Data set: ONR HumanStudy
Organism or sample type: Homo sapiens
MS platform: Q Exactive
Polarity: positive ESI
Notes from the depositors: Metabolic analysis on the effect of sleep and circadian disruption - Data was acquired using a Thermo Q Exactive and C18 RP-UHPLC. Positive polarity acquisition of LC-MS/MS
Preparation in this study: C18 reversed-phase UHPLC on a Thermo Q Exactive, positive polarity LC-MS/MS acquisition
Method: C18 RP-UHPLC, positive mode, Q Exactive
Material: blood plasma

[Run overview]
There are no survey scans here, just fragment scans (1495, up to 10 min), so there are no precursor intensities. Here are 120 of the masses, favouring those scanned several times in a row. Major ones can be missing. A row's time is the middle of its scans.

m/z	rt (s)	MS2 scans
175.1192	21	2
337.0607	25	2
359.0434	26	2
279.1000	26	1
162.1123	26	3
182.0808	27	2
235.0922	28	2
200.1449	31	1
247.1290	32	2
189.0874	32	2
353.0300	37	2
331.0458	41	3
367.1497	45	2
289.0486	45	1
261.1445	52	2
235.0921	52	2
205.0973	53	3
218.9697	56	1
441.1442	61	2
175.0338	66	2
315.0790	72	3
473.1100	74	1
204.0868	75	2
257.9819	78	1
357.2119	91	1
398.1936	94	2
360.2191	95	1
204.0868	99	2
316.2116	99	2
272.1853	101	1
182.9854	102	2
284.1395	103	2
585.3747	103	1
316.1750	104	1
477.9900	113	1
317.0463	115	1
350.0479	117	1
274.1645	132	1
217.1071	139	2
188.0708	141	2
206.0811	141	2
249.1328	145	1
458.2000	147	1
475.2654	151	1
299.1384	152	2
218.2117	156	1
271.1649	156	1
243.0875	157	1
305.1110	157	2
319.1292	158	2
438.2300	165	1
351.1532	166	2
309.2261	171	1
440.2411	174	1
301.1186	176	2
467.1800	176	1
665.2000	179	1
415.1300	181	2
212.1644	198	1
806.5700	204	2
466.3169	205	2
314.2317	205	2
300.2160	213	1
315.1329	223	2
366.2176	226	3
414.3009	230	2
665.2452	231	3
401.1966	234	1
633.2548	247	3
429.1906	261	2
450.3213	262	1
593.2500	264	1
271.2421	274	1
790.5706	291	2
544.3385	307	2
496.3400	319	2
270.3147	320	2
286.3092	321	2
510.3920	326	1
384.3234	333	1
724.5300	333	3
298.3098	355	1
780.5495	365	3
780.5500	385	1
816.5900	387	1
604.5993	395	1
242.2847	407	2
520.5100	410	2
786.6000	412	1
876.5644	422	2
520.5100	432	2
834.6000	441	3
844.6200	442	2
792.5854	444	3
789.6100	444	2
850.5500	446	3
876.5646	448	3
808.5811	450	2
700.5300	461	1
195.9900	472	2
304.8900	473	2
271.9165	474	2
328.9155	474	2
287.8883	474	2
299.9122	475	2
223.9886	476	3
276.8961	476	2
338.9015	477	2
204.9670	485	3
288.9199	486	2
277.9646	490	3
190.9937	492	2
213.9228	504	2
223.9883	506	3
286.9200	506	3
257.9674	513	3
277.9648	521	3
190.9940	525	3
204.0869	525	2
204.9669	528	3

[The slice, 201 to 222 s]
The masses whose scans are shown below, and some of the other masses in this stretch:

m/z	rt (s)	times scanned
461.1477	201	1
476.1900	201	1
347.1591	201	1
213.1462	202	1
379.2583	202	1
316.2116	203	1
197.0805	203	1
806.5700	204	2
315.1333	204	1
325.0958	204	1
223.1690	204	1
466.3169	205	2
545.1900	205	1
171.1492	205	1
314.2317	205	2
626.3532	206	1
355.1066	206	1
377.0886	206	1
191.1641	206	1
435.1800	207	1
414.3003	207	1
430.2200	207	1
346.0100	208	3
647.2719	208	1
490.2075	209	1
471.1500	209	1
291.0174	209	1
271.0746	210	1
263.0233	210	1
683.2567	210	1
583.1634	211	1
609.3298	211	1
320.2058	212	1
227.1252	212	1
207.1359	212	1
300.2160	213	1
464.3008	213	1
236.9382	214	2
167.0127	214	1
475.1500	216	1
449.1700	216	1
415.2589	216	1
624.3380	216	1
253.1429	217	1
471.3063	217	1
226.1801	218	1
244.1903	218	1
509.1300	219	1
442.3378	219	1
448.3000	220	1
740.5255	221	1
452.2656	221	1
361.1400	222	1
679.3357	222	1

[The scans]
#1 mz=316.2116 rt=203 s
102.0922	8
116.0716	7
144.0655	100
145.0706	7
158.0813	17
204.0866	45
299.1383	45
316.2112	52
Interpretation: Ion formula C16H30NO5+; adduct and structure open. A better scan would help confirm this. Estimated probability 0.98.
Peak formulas, by exact mass:
158.0813 = C7H12NO3+
204.0866 = C8H14NO5+
316.2112 = C16H30NO5+ (precursor)

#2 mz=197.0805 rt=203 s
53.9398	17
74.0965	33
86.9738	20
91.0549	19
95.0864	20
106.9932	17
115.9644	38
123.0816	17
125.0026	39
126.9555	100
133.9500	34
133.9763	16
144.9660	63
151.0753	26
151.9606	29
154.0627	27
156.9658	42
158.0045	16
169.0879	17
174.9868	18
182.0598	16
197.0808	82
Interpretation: Reads as calcium adduct ion (CaC5H16N3ONa+). Estimated probability 0.65.

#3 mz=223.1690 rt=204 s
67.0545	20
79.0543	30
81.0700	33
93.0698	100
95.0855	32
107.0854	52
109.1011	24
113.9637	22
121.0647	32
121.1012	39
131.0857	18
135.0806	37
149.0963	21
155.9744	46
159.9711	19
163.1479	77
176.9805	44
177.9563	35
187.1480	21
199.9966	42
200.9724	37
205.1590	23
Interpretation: Ion formula C14H23O2+; adduct and structure open. Estimated probability 0.97.
Peak formulas, by exact mass:
67.0545 = C5H7+
79.0543 = C6H7+
81.0700 = C6H9+
93.0698 = C7H9+
95.0855 = C7H11+
107.0854 = C8H11+
109.1011 = C8H13+
121.0647 = C8H9O+
121.1012 = C9H13+
135.0806 = C9H11O+
149.0963 = C10H13O+
163.1479 = C12H19+
187.1480 = C14H19+
205.1590 = C14H21O+

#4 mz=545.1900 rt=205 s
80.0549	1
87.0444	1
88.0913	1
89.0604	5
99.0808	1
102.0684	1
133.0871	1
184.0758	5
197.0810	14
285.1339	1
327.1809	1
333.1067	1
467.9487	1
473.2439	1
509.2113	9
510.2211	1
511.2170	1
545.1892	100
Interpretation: Neutral losses: HCl to 509.2113. Fragments with one fitting formula: 99.0808 C6H11O+, 89.0604 C4H9O2+, 87.0444 C4H7O2+. Commonly read as 89.0604 (polyethylene glycol unit), though other structures fit.

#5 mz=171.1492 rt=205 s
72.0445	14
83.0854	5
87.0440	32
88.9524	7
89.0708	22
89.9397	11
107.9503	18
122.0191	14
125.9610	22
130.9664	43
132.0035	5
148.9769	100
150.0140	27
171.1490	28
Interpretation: Tentative composition C9H19N2O+. Some main peaks are unassigned, so the spectrum may be mixed.

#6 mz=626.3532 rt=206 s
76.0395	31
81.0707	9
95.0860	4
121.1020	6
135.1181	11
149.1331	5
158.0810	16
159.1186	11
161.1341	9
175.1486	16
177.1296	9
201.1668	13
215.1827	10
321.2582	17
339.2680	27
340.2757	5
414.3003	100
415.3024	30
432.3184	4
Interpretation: Ion C32H52NO11+, likely [M+H]+ of C32H51NO11; structure open. Estimated probability 0.96. Class: Steroids and steroid derivatives.
Structure candidates for C32H51NO11 [M+H]+, most likely first:
0.17 Glycochenodeoxycholic acid 3-glucuronide, CC(CCC(=O)NCC(=O)O)C1CCC2C3C(O)CC4CC(OC5OC(C(=O)O)C(O)C(O)C5O)CCC4(C)C3CCC12C
0.12 CC(CCC(=O)NCC(=O)O)C1CCC2C3CCC4CC(OC5OC(C(=O)O)C(O)C(O)C5O)CCC4(C)C3CC(O)C12C (in silico)
0.71 none of these
Peak formulas, by exact mass:
76.0395 = C2H6NO2+
81.0707 = C6H9+
95.0860 = C7H11+
121.1020 = C9H13+
149.1331 = C11H17+
158.0810 = C7H12NO3+
175.1486 = C13H19+
321.2582 = C24H33+
339.2680 = C24H35O+
414.3003 = C26H40NO3+

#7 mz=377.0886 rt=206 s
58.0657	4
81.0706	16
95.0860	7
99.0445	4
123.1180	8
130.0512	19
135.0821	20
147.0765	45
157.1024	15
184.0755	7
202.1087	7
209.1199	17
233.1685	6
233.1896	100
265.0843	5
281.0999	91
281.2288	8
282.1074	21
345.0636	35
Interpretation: Ion C14H18N4NaO5S+, likely [M+Na]+ of C14H18N4O5S; structure open. Another ion of the same compound would help confirm this. Estimated probability 0.90.
Peak formulas, by exact mass:
58.0657 = C3H8N+
81.0706 = C6H9+
95.0860 = C7H11+
99.0445 = C5H7O2+
147.0765 = C5H11N2O3+
281.0999 = C13H14N4NaO2+
345.0636 = C13H14N4NaO4S+

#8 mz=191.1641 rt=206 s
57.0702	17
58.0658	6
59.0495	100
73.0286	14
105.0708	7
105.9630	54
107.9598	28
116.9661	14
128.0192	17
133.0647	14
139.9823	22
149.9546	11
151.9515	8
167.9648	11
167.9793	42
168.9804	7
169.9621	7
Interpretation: Tentative composition C10H23O3+. Some main peaks are unassigned, so the spectrum may be mixed.

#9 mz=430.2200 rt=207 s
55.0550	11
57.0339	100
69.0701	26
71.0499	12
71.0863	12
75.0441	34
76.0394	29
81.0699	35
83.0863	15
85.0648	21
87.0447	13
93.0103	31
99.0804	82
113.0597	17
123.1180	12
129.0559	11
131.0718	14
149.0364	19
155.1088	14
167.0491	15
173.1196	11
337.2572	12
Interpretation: Fragments with one fitting formula: 87.0447 C4H7O2+, 83.0863 C6H11+, 81.0699 C6H9+, 76.0394 C2H6NO2+, 75.0441 C3H7O2+, 71.0863 C5H11+, 71.0499 C4H7O+, 69.0701 C5H9+, 57.0339 C3H5O+, 55.0550 C4H7+.

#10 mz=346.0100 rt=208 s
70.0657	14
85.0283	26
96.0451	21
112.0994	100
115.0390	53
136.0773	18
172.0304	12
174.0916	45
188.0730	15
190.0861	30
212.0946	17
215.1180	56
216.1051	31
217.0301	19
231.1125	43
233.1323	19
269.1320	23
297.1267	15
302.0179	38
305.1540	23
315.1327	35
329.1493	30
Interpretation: Fragments with one fitting formula: 115.0390 C5H7O3+, 96.0451 C5H6NO+, 85.0283 C4H5O2+, 70.0657 C4H8N+.

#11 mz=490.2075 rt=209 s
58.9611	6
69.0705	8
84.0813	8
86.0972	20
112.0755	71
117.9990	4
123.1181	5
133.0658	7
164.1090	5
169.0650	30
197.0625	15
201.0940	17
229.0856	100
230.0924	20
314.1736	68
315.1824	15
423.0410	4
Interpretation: Ion C25H32NO9+, likely [M+H]+ of C25H31NO9; structure open. Estimated probability 0.89. Class: Organooxygen compounds.
Structure candidates for C25H31NO9 [M+H]+, most likely first:
0.15 COc1cc(C=CC=CC=CC(=O)N2CCCCC2)ccc1OC1OC(C(=O)O)C(O)C(O)C1O (in silico)
0.85 none of these
Peak formulas, by exact mass:
69.0705 = C5H9+
84.0813 = C5H10N+
86.0972 = C5H12N+
112.0755 = C6H10NO+
133.0658 = C9H9O+
169.0650 = C12H9O+
229.0856 = C14H13O3+
230.0924 = C14H14O3+•
314.1736 = C19H24NO3+
315.1824 = C19H25NO3+•

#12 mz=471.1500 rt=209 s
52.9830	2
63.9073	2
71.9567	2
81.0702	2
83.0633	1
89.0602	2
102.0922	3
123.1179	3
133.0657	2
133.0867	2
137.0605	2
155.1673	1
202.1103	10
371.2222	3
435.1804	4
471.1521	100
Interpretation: Fragments with one fitting formula: 137.0605 C8H9O2+, 133.0867 C6H13O3+, 102.0922 C5H12NO+, 89.0602 C4H9O2+, 81.0702 C6H9+. Commonly read as 133.0867 (polyethylene glycol unit), 89.0602 (polyethylene glycol unit), though other structures fit.

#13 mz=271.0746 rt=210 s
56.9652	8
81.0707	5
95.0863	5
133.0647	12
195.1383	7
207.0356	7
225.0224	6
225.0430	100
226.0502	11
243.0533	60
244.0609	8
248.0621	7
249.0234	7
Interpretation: Likely siloxane background ion. A better scan would help confirm this. Estimated probability 0.93.

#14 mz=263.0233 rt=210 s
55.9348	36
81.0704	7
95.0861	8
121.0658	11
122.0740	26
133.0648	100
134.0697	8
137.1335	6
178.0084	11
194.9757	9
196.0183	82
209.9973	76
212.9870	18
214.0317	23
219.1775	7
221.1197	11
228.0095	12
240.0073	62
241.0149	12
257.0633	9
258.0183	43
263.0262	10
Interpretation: Fragments with one fitting formula: 95.0861 C7H11+, 81.0704 C6H9+.

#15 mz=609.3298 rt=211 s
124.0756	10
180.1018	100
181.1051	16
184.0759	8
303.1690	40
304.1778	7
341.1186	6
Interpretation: Ion C33H45N4O7+, likely [M+H]+ of C33H44N4O7; structure open. Estimated probability 0.86. Class: Tetrapyrroles and derivatives.
Peak formulas, by exact mass:
124.0756 = C7H10NO+
180.1018 = C10H14NO2+
184.0759 = C12H10NO+
303.1690 = C17H23N2O3+

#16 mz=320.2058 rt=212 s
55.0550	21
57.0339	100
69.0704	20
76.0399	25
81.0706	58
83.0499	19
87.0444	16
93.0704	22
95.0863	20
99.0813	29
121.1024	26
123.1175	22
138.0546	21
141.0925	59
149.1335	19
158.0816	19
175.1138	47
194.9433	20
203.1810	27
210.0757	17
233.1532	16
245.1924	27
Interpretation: Fragments with one fitting formula: 158.0816 C7H12NO3+, 123.1175 C9H15+, 99.0813 C6H11O+, 95.0863 C7H11+, 93.0704 C7H9+, 87.0444 C4H7O2+, 83.0499 C5H7O+, 81.0706 C6H9+, 76.0399 C2H6NO2+, 69.0704 C5H9+, 57.0339 C3H5O+, 55.0550 C4H7+.

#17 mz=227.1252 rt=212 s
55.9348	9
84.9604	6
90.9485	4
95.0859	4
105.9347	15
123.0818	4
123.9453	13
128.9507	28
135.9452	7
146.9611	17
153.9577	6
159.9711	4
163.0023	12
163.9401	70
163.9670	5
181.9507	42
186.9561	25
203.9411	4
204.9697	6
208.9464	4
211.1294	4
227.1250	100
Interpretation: Likely inorganic or metal-containing ion. Estimated probability 0.80.

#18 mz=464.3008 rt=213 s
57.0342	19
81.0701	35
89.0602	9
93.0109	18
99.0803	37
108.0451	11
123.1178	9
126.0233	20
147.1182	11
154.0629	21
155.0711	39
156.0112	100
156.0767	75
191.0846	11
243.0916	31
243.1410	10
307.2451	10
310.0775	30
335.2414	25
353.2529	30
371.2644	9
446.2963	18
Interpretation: Tentative composition C26H42NO6+. A better scan would help confirm this.

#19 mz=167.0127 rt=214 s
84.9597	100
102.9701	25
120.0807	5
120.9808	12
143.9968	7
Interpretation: Likely inorganic or metal-containing ion. Estimated probability 0.80.

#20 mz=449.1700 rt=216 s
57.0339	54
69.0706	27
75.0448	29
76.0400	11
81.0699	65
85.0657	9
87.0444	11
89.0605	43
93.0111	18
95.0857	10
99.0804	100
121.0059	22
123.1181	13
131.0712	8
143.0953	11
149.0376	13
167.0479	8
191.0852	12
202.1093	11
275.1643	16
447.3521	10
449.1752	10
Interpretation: Tentative composition C25H25N2O6+. Estimated probability 0.59.
Structure candidates for C25H24N2O6 [M+H]+, most likely first:
0.34 NC(=O)c1ccc(C#CCN(O)C(=O)c2cc3cc(OCC4CCOCC4)ccc3o2)cc1
0.12 O=C(NO)c1ccc(C#CCNC(=O)c2cc3cc(OCC4CCOCC4)ccc3o2)cc1
0.54 none of these
Peak formulas, by exact mass:
57.0339 = C3H5O+
69.0706 = C5H9+
75.0448 = C3H7O2+
76.0400 = C2H6NO2+
81.0699 = C6H9+
85.0657 = C5H9O+
87.0444 = C4H7O2+
95.0857 = C7H11+
99.0804 = C6H11O+
131.0712 = C6H11O3+
191.0852 = C15H11+
202.1093 = C12H14N2O+•
449.1752 = C25H25N2O6+ (precursor)

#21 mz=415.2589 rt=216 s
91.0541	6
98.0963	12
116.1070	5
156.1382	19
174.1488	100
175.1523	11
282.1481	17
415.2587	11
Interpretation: Candidate ion formulas, none certain: C24H35N2O4+, score 0.64. If right, neutral C24H34N2O4, [M+H]+. Assuming C24H35N2O4+: fragments: 282.1481 C18H20NO2+, 174.1488 C9H20NO2+, 156.1382 C9H18NO+, 116.1070 C6H14NO+, 98.0963 C6H12N+, 91.0541 C7H7+.

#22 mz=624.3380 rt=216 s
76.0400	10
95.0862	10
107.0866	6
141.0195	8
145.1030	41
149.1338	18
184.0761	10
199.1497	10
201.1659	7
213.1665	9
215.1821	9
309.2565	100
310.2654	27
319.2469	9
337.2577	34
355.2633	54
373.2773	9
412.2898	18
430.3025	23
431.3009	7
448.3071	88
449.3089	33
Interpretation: Ion C32H50NO11+, likely [M+H]+ of C32H49NO11; structure open. Estimated probability 0.92. Class: Steroids and steroid derivatives.
Peak formulas, by exact mass:
76.0400 = C2H6NO2+
95.0862 = C7H11+
184.0761 = C12H10NO+
309.2565 = C23H33+
310.2654 = C23H34+•
319.2469 = C17H35O5+
337.2577 = C17H37O6+
355.2633 = C24H35O2+
412.2898 = C19H42NO8+
431.3009 = C23H43O7+
448.3071 = C26H42NO5+

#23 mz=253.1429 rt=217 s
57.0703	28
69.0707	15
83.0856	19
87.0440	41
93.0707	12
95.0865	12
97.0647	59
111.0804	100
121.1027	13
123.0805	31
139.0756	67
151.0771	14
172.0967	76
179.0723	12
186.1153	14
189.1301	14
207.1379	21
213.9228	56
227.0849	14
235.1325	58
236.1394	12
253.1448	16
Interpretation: Ion C14H21O4+, likely [M+H]+ of C14H20O4; structure open. Estimated probability 0.86.
Peak formulas, by exact mass:
57.0703 = C4H9+
69.0707 = C5H9+
83.0856 = C6H11+
87.0440 = C4H7O2+
93.0707 = C7H9+
95.0865 = C7H11+
97.0647 = C6H9O+
111.0804 = C7H11O+
123.0805 = C8H11O+
139.0756 = C8H11O2+
207.1379 = C13H19O2+
235.1325 = C14H19O3+
236.1394 = C14H20O3+•
253.1448 = C14H21O4+ (precursor)

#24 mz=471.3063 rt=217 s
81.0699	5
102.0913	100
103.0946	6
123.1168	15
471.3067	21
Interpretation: Tentative composition C24H43N2O7+. Estimated probability 0.80.
Peak formulas, by exact mass:
81.0699 = C6H9+
102.0913 = C5H12NO+
123.1168 = C9H15+
471.3067 = C24H43N2O7+ (precursor)

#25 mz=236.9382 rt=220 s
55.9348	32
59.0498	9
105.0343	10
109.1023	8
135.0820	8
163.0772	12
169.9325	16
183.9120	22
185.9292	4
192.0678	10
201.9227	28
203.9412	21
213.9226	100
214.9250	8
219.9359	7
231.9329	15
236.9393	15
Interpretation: Likely inorganic or metal-containing ion. Estimated probability 0.80.

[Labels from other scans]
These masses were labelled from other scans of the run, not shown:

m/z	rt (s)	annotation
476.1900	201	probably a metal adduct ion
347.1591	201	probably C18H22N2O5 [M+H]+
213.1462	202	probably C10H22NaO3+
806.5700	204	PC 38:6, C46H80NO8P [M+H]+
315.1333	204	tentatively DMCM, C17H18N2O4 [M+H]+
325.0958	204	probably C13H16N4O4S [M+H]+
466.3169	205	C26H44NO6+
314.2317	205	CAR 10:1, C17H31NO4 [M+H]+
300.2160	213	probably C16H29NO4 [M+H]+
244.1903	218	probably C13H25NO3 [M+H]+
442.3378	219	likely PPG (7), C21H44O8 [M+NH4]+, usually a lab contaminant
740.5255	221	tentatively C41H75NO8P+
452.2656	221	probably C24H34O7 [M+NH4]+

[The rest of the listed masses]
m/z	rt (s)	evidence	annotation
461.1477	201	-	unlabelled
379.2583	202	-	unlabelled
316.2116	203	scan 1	probably C16H30NO5+
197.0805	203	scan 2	probably a calcium adduct ion
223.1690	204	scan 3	C14H23O2+
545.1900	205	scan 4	unlabelled
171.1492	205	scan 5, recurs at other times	tentatively C9H19N2O+ (the spectrum may be mixed) (perhaps background, or a peak's tail)
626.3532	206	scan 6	probably C32H51NO11 [M+H]+
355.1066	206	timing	probably [M+H]+ of the molecule that gives 377.0886 (C14H18N4O5S)
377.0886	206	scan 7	probably C14H18N4O5S [M+Na]+
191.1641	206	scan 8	tentatively C10H23O3+ (the spectrum may be mixed)
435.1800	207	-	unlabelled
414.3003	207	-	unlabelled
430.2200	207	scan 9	unlabelled
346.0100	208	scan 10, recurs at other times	unlabelled (perhaps background, or a peak's tail)
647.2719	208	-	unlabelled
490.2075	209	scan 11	probably C25H31NO9 [M+H]+
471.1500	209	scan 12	unlabelled
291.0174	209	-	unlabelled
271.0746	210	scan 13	probably a siloxane background ion
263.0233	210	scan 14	unlabelled
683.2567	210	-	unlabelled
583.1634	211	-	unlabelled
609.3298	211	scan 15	probably C33H44N4O7 [M+H]+
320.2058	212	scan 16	unlabelled
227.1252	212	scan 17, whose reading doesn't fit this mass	unlabelled
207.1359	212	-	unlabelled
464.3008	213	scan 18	tentatively C26H42NO6+
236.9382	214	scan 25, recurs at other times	probably an inorganic or metal-containing ion (perhaps background, or a peak's tail)
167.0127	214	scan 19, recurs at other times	probably an inorganic or metal-containing ion (perhaps background, or a peak's tail)
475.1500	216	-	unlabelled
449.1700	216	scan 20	tentatively C25H25N2O6+
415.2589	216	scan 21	unlabelled
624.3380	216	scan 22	probably C32H49NO11 [M+H]+
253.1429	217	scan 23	probably C14H20O4 [M+H]+
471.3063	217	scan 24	tentatively C24H43N2O7+
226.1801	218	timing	probably [M+H-H2O]+ of the molecule that gives 244.1903 (C13H25NO3)
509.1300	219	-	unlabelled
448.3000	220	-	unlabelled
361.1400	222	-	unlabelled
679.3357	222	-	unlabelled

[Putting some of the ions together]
- At 206 s, 2 masses probably come from one molecule, C14H18N4O5S: 377.0886 [M+Na]+ and 355.1066 [M+H]+.
- At 218 s, 2 masses probably come from one molecule, C13H25NO3: 244.1903 [M+H]+ and 226.1801 [M+H-H2O]+.